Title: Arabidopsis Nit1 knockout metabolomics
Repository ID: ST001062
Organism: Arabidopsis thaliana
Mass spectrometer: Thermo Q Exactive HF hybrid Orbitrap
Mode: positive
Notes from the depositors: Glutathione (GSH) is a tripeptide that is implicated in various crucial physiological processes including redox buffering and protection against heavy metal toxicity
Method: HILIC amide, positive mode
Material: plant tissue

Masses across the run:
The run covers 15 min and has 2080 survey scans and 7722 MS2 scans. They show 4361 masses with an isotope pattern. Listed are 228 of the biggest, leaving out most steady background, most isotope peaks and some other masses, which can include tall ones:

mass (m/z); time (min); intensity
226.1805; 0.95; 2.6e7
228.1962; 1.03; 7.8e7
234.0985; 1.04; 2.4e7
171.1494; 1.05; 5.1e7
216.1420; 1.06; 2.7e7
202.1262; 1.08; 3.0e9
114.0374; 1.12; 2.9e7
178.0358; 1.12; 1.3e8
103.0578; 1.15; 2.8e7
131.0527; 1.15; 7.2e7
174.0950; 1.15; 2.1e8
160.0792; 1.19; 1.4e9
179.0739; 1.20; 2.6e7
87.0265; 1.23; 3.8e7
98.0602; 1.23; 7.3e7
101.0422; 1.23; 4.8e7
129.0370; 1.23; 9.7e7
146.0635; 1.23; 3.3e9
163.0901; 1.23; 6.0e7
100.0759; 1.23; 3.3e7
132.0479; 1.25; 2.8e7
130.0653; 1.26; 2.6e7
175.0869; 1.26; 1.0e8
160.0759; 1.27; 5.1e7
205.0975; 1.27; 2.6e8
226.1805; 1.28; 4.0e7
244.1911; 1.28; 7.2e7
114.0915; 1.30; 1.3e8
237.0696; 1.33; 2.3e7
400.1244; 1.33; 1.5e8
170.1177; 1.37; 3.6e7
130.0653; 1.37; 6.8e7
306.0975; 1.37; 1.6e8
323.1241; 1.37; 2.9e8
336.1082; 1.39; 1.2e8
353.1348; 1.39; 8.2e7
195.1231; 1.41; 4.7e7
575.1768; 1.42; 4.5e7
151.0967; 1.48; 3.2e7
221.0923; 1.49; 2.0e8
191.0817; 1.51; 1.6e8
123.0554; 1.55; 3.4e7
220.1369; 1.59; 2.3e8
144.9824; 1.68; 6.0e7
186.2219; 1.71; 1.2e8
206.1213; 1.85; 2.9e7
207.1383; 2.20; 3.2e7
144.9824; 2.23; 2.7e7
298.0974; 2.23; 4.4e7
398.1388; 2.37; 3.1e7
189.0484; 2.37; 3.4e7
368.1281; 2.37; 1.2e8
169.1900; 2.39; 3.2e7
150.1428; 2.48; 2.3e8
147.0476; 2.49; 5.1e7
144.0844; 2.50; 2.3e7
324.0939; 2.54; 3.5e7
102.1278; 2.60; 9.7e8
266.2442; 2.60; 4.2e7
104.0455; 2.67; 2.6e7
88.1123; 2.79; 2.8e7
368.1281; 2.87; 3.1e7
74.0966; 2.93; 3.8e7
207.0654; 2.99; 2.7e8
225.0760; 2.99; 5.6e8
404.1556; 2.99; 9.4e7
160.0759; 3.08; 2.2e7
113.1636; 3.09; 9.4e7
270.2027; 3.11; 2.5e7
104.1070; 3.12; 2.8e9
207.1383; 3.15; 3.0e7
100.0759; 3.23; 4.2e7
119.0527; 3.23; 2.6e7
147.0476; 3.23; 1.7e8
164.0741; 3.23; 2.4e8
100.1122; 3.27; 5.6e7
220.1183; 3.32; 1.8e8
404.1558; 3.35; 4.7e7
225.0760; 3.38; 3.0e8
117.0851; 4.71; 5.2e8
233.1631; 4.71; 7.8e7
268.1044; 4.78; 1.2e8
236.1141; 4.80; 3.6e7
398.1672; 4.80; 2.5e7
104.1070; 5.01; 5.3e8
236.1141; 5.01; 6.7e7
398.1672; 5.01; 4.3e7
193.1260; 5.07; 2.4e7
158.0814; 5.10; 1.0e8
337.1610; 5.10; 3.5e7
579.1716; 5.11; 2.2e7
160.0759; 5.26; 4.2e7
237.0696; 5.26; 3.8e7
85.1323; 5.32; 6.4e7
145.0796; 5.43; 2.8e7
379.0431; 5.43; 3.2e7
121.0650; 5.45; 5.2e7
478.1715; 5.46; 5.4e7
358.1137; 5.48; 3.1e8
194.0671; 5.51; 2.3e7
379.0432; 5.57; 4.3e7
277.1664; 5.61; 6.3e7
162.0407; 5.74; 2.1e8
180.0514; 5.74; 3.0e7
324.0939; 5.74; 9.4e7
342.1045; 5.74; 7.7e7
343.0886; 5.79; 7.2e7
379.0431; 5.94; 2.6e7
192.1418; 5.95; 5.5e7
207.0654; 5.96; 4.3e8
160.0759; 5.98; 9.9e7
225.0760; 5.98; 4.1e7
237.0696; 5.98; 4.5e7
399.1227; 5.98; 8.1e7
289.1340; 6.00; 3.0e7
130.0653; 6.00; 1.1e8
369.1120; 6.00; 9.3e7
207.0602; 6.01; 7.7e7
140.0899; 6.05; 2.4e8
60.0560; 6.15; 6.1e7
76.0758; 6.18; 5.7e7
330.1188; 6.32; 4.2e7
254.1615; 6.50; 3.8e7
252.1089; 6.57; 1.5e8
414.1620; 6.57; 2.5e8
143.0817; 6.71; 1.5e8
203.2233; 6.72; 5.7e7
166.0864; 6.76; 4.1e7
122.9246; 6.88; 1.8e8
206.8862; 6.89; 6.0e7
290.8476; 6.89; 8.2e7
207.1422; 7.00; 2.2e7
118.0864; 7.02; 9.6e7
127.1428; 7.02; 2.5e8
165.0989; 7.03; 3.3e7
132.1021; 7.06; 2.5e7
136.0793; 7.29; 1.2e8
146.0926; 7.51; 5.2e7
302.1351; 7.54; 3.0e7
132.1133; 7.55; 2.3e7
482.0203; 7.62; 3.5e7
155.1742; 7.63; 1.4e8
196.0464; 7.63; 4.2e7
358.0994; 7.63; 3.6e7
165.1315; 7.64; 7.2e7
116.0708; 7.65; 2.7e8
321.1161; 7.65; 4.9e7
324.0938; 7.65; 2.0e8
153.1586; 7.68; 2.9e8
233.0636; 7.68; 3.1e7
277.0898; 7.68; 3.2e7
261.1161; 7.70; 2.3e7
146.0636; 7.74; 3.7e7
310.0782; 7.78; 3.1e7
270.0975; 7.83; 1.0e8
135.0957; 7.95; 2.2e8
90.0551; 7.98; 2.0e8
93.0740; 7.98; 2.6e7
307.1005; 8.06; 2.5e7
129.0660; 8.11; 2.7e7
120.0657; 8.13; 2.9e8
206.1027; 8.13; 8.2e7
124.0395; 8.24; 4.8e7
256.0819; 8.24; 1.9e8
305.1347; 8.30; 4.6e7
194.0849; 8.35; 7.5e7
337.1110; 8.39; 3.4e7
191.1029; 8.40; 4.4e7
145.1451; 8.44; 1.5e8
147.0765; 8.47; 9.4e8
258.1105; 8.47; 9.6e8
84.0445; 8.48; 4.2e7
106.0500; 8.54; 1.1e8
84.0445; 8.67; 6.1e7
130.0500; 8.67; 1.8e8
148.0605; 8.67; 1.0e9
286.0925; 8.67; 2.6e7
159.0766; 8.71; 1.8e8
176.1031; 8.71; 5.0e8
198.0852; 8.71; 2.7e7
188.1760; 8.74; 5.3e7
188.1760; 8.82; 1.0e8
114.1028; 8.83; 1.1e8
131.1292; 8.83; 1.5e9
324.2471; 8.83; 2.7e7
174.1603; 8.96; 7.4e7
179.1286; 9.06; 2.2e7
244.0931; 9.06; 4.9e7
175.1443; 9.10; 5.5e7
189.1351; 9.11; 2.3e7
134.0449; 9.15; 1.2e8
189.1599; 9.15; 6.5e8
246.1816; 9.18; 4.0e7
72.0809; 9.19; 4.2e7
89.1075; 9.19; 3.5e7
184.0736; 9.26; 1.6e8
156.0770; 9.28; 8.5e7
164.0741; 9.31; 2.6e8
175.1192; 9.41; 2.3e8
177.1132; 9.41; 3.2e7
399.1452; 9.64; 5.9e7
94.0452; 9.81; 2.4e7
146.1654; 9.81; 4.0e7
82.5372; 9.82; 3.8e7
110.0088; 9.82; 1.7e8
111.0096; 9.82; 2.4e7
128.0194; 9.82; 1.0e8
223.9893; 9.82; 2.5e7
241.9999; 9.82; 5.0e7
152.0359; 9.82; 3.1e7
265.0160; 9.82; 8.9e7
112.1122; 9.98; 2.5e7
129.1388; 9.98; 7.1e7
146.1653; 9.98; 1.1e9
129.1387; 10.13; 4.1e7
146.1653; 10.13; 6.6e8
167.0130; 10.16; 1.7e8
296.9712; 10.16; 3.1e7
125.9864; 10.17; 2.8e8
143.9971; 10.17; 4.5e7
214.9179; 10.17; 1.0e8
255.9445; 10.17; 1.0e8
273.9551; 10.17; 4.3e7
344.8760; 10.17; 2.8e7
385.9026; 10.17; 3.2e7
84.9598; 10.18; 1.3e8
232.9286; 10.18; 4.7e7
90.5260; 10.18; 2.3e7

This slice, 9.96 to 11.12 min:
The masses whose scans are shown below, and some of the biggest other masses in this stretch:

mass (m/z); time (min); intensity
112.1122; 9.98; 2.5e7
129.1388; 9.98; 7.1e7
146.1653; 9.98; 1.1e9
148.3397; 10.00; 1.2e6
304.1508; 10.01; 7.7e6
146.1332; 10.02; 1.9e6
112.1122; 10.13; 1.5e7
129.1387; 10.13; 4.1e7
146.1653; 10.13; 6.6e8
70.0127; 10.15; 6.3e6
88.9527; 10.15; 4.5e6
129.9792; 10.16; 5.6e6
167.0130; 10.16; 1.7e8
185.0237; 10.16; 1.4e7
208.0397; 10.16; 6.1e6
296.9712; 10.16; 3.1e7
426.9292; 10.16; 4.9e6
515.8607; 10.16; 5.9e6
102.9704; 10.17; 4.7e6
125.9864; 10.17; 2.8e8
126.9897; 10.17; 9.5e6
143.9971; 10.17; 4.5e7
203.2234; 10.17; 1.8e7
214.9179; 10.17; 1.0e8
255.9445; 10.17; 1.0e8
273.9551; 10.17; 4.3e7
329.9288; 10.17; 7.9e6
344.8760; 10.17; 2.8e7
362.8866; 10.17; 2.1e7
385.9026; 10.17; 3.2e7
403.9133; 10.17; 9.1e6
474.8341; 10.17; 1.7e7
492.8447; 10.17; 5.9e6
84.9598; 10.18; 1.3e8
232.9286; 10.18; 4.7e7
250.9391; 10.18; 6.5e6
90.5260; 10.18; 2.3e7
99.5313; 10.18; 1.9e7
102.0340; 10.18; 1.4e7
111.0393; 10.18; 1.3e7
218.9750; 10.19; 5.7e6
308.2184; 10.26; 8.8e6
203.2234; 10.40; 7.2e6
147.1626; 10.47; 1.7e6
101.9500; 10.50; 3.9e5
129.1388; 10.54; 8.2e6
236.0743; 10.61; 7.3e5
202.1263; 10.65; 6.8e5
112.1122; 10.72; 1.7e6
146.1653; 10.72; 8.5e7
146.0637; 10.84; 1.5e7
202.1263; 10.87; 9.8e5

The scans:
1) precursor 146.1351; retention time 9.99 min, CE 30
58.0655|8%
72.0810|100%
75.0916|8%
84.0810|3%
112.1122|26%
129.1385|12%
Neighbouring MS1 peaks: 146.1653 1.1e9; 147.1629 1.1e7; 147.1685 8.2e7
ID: Unassigned. The spectrum may be mixed.

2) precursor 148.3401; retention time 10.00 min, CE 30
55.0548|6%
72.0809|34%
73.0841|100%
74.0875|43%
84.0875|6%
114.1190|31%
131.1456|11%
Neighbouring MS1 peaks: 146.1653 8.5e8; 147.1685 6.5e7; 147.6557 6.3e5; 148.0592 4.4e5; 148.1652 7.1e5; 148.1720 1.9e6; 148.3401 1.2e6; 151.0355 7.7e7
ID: Unknown. The spectrum may be mixed.

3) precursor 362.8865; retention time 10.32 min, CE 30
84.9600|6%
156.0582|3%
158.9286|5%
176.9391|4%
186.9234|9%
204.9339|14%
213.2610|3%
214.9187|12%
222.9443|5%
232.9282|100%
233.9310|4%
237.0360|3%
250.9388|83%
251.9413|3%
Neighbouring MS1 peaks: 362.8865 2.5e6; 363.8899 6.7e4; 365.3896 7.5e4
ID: Likely inorganic or metal-containing ion.

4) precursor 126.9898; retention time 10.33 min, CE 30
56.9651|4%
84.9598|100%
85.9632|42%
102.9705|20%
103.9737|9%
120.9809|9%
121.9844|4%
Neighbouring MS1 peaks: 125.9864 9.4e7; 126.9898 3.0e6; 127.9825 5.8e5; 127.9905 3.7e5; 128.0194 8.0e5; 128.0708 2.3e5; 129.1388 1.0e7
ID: Likely inorganic or metal-containing ion.

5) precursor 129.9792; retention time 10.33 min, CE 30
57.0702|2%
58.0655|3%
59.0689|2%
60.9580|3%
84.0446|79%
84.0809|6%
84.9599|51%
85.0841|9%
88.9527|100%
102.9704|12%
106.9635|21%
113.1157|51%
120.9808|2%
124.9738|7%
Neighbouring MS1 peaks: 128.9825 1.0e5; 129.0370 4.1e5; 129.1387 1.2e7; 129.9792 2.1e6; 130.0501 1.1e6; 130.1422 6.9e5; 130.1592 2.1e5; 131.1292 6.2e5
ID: Unknown. The spectrum may be mixed.

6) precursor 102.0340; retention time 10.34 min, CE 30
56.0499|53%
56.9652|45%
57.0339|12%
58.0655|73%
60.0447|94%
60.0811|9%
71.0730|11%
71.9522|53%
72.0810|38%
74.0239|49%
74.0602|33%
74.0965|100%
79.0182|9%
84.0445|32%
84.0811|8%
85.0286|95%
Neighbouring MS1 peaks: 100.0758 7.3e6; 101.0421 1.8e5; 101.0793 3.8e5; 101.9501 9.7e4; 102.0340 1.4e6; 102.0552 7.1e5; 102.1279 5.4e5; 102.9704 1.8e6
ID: No confident match or formula. The spectrum may be mixed.

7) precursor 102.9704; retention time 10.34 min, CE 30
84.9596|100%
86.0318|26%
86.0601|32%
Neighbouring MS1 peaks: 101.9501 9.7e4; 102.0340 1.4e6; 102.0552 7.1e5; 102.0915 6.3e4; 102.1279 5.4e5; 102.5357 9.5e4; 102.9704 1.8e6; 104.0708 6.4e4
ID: Likely inorganic or metal-containing ion. This scan alone may not settle the call.

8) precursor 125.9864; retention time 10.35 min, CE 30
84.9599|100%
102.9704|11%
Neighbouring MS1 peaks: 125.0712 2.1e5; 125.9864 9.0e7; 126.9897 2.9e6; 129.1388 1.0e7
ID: Reads as calcium adduct ion (CaC3H4NO2+).

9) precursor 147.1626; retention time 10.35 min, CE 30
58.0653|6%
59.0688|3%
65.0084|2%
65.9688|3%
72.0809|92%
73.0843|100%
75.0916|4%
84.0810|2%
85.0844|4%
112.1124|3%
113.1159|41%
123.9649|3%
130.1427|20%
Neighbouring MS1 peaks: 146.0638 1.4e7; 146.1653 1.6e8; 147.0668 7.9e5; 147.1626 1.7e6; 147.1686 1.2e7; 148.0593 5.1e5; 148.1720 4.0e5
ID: No annotation. The spectrum may be mixed.

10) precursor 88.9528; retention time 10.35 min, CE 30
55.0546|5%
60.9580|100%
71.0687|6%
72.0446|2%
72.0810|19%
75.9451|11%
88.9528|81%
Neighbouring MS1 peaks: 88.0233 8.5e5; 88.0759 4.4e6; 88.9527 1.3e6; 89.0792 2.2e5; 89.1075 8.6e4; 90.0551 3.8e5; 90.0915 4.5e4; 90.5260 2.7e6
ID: Likely inorganic or metal-containing ion.

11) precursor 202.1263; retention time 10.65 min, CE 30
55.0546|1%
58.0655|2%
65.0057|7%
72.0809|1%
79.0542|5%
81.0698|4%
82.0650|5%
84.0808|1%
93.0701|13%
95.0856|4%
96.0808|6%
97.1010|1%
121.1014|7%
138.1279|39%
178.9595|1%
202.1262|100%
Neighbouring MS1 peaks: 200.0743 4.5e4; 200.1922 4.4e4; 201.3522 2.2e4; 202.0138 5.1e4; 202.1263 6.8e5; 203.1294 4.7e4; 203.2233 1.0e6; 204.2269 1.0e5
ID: 9-methanesulfinylnonanenitrile, C10H19NOS, [M+H]+, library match (level 2). SMILES CS(=O)CCCCCCCCC#N. Belongs to Organosulfur compounds > Sulfoxides.
Assigned peaks:
79.0542: C6H7+
81.0698: C6H9+
82.0650: C5H8N+ (piece *CCCCC#N)
93.0701: C7H9+
95.0856: C7H11+
96.0808: C6H10N+ (piece *CCCCCC#N)
121.1014: C9H13+
138.1279: C9H16N+ (piece *CCCCCCCCC#N)
202.1262: C10H20NOS+ precursor

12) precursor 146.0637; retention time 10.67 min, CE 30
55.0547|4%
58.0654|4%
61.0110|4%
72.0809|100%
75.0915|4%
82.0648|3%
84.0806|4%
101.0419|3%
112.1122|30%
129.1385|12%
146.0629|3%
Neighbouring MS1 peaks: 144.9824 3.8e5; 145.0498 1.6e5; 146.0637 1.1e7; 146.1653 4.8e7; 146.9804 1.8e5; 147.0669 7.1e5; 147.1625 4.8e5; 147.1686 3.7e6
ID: C6H12NOS+; most likely C6H11NOS as [M+H]+. No structure assigned.
Structure candidates for C6H11NOS [M+H]+, most likely first:
2-propan-2-yl-1,3-thiazolidin-4-one, CC(C)C1NC(=O)CS1 12%
6,6-dimethylthiomorpholin-3-one, CC1(C)CNC(=O)CS1 5%
2-propyl-1,3-thiazolidin-4-one, CCCC1NC(=O)CS1 4%
other 79%
Assigned peaks:
55.0547: C4H7+
61.0110: C2H5S+
72.0809: C4H10N+
146.0629: C6H12NOS+ precursor

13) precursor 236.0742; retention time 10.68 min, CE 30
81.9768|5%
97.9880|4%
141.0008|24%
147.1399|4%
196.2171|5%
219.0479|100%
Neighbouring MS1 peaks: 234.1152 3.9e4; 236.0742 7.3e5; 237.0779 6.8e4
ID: The ion is C12H14NO2S+.
Assigned peaks:
141.0008: C6H5O2S+
219.0479: C12H11O2S+

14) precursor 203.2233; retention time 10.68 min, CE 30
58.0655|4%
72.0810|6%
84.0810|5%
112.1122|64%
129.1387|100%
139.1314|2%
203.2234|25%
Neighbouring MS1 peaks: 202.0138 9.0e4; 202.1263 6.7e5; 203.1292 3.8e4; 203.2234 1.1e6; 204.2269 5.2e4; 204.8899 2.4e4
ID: Level 2: Spermine | C10H26N4 | [M+H]+ | NCCCNCCCCNCCCN. Belongs to Organic nitrogen compounds / Organonitrogen compounds.
Assigned peaks:
58.0655: C3H8N+
72.0810: C4H10N+
84.0810: C5H10N+
129.1387: C7H17N2+ (piece *CCCCNCCCN)
203.2234: C10H27N4+ precursor

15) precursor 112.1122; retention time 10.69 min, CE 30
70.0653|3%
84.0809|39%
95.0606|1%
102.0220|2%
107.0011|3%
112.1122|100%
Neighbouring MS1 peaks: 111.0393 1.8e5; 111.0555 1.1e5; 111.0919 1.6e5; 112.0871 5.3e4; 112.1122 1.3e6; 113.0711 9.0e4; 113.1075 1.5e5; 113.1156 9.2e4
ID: The ion is C7H14N+. May be an in-source fragment.
Assigned peaks:
70.0653: C4H8N+
84.0809: C5H10N+
112.1122: C7H14N+ precursor

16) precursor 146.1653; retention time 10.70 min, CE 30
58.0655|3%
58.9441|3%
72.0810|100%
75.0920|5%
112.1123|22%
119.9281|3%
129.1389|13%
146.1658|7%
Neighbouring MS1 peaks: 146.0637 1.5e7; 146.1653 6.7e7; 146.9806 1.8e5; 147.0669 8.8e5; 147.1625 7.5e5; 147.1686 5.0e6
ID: C7H19N3, seen as [M+H]+. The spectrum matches spermidine, NCCCCNCCCN (MSI level 2). Class: Organic nitrogen compounds > Organonitrogen compounds.
Assigned peaks:
58.0655: C3H8N+
72.0810: C4H10N+ (piece *CCCCN)
75.0920: C3H11N2+
129.1389: C7H17N2+
146.1658: C7H20N3+ precursor

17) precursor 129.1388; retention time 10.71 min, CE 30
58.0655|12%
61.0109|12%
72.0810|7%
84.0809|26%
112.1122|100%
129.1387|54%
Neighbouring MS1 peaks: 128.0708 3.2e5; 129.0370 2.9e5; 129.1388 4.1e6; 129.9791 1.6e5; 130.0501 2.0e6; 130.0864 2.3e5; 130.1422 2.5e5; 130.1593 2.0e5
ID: The ion is C7H17N2+. May be an in-source fragment.
Assigned peaks:
58.0655: C3H8N+
72.0810: C4H10N+
84.0809: C5H10N+
112.1122: C7H14N+
129.1387: C7H17N2+ precursor

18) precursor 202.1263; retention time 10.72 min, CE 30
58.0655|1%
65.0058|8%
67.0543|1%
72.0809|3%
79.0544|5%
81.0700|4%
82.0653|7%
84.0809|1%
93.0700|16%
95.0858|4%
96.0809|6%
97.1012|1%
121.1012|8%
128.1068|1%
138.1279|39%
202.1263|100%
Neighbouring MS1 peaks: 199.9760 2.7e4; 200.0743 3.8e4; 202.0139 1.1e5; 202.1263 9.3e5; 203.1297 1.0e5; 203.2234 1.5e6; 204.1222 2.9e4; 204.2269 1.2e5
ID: 9-methanesulfinylnonanenitrile, C10H19NOS, [M+H]+, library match (level 2). SMILES CS(=O)CCCCCCCCC#N. Class: Organosulfur compounds / Sulfoxides.
Assigned peaks:
79.0544: C6H7+
81.0700: C6H9+
82.0653: C5H8N+ (piece *CCCCC#N)
93.0700: C7H9+
95.0858: C7H11+
96.0809: C6H10N+ (piece *CCCCCC#N)
121.1012: C9H13+
138.1279: C9H16N+ (piece *CCCCCCCCC#N)
202.1263: C10H20NOS+ precursor

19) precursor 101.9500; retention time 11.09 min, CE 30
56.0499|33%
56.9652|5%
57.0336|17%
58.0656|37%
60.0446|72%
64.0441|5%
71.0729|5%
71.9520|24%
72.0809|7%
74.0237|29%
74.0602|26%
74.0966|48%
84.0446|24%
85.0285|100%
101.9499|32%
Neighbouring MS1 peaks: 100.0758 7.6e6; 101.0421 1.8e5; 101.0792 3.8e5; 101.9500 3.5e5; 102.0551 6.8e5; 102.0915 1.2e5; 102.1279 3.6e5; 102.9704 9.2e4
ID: No confident match or formula. The spectrum may be mixed.

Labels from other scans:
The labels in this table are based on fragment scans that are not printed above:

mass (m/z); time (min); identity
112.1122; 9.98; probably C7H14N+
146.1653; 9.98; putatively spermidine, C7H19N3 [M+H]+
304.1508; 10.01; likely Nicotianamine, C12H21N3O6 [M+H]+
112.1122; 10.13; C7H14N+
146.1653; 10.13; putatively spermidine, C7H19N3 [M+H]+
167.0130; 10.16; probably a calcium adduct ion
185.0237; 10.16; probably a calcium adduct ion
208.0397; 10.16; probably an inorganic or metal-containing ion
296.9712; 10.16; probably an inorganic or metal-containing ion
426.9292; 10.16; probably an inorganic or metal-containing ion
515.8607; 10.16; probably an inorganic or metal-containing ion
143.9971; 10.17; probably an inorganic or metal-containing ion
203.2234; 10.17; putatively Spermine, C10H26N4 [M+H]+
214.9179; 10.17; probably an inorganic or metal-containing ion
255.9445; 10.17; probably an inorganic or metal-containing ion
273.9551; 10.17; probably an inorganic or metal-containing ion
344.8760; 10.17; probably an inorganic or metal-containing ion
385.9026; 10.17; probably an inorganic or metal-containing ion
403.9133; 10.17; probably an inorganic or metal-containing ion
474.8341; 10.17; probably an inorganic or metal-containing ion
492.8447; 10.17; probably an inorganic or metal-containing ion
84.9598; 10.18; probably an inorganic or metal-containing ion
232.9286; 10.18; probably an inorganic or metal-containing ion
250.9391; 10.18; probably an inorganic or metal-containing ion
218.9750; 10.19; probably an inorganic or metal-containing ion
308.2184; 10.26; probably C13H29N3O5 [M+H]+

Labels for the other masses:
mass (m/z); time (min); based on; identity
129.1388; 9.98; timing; probably [M+H-NH3]+ of the molecule that gives 146.1653 (putatively spermidine)
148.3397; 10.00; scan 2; unknown
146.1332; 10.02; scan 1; unknown
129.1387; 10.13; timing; probably [M+H-NH3]+ of the molecule that gives 146.1653 (putatively spermidine)
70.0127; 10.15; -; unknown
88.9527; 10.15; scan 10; probably an inorganic or metal-containing ion
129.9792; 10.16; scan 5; unknown
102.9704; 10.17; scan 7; probably an inorganic or metal-containing ion
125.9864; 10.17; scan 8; probably a calcium adduct ion
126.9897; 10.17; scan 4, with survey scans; probably an isotope peak of 125.9864
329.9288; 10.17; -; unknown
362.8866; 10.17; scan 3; probably an inorganic or metal-containing ion
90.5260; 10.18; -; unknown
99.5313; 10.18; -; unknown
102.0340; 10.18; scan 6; unknown
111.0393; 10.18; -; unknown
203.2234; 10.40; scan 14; putatively Spermine, C10H26N4 [M+H]+
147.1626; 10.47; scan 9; unknown
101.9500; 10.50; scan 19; unknown
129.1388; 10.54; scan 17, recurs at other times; C7H17N2+ (perhaps background, or a peak's tail)
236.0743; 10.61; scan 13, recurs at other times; C12H14NO2S+ (perhaps background, or a peak's tail)
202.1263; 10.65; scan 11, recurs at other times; putatively 9-methanesulfinylnonanenitrile, C10H19NOS [M+H]+ (perhaps background, or a peak's tail)
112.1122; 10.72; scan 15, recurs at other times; C7H14N+ (perhaps background, or a peak's tail)
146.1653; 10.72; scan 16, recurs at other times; putatively spermidine, C7H19N3 [M+H]+ (perhaps background, or a peak's tail)
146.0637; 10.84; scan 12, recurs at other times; probably C6H11NOS [M+H]+ (perhaps background, or a peak's tail)
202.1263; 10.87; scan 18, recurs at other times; putatively 9-methanesulfinylnonanenitrile, C10H19NOS [M+H]+ (perhaps background, or a peak's tail)

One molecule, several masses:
- At 9.98 min, 2 masses probably come from one molecule, putatively spermidine (C7H19N3): 146.1653 [M+H]+ and 129.1388 [M+H-NH3]+.
- At 10.13 min, 2 masses probably come from one molecule, putatively spermidine (C7H19N3): 146.1653 [M+H]+ and 129.1387 [M+H-NH3]+.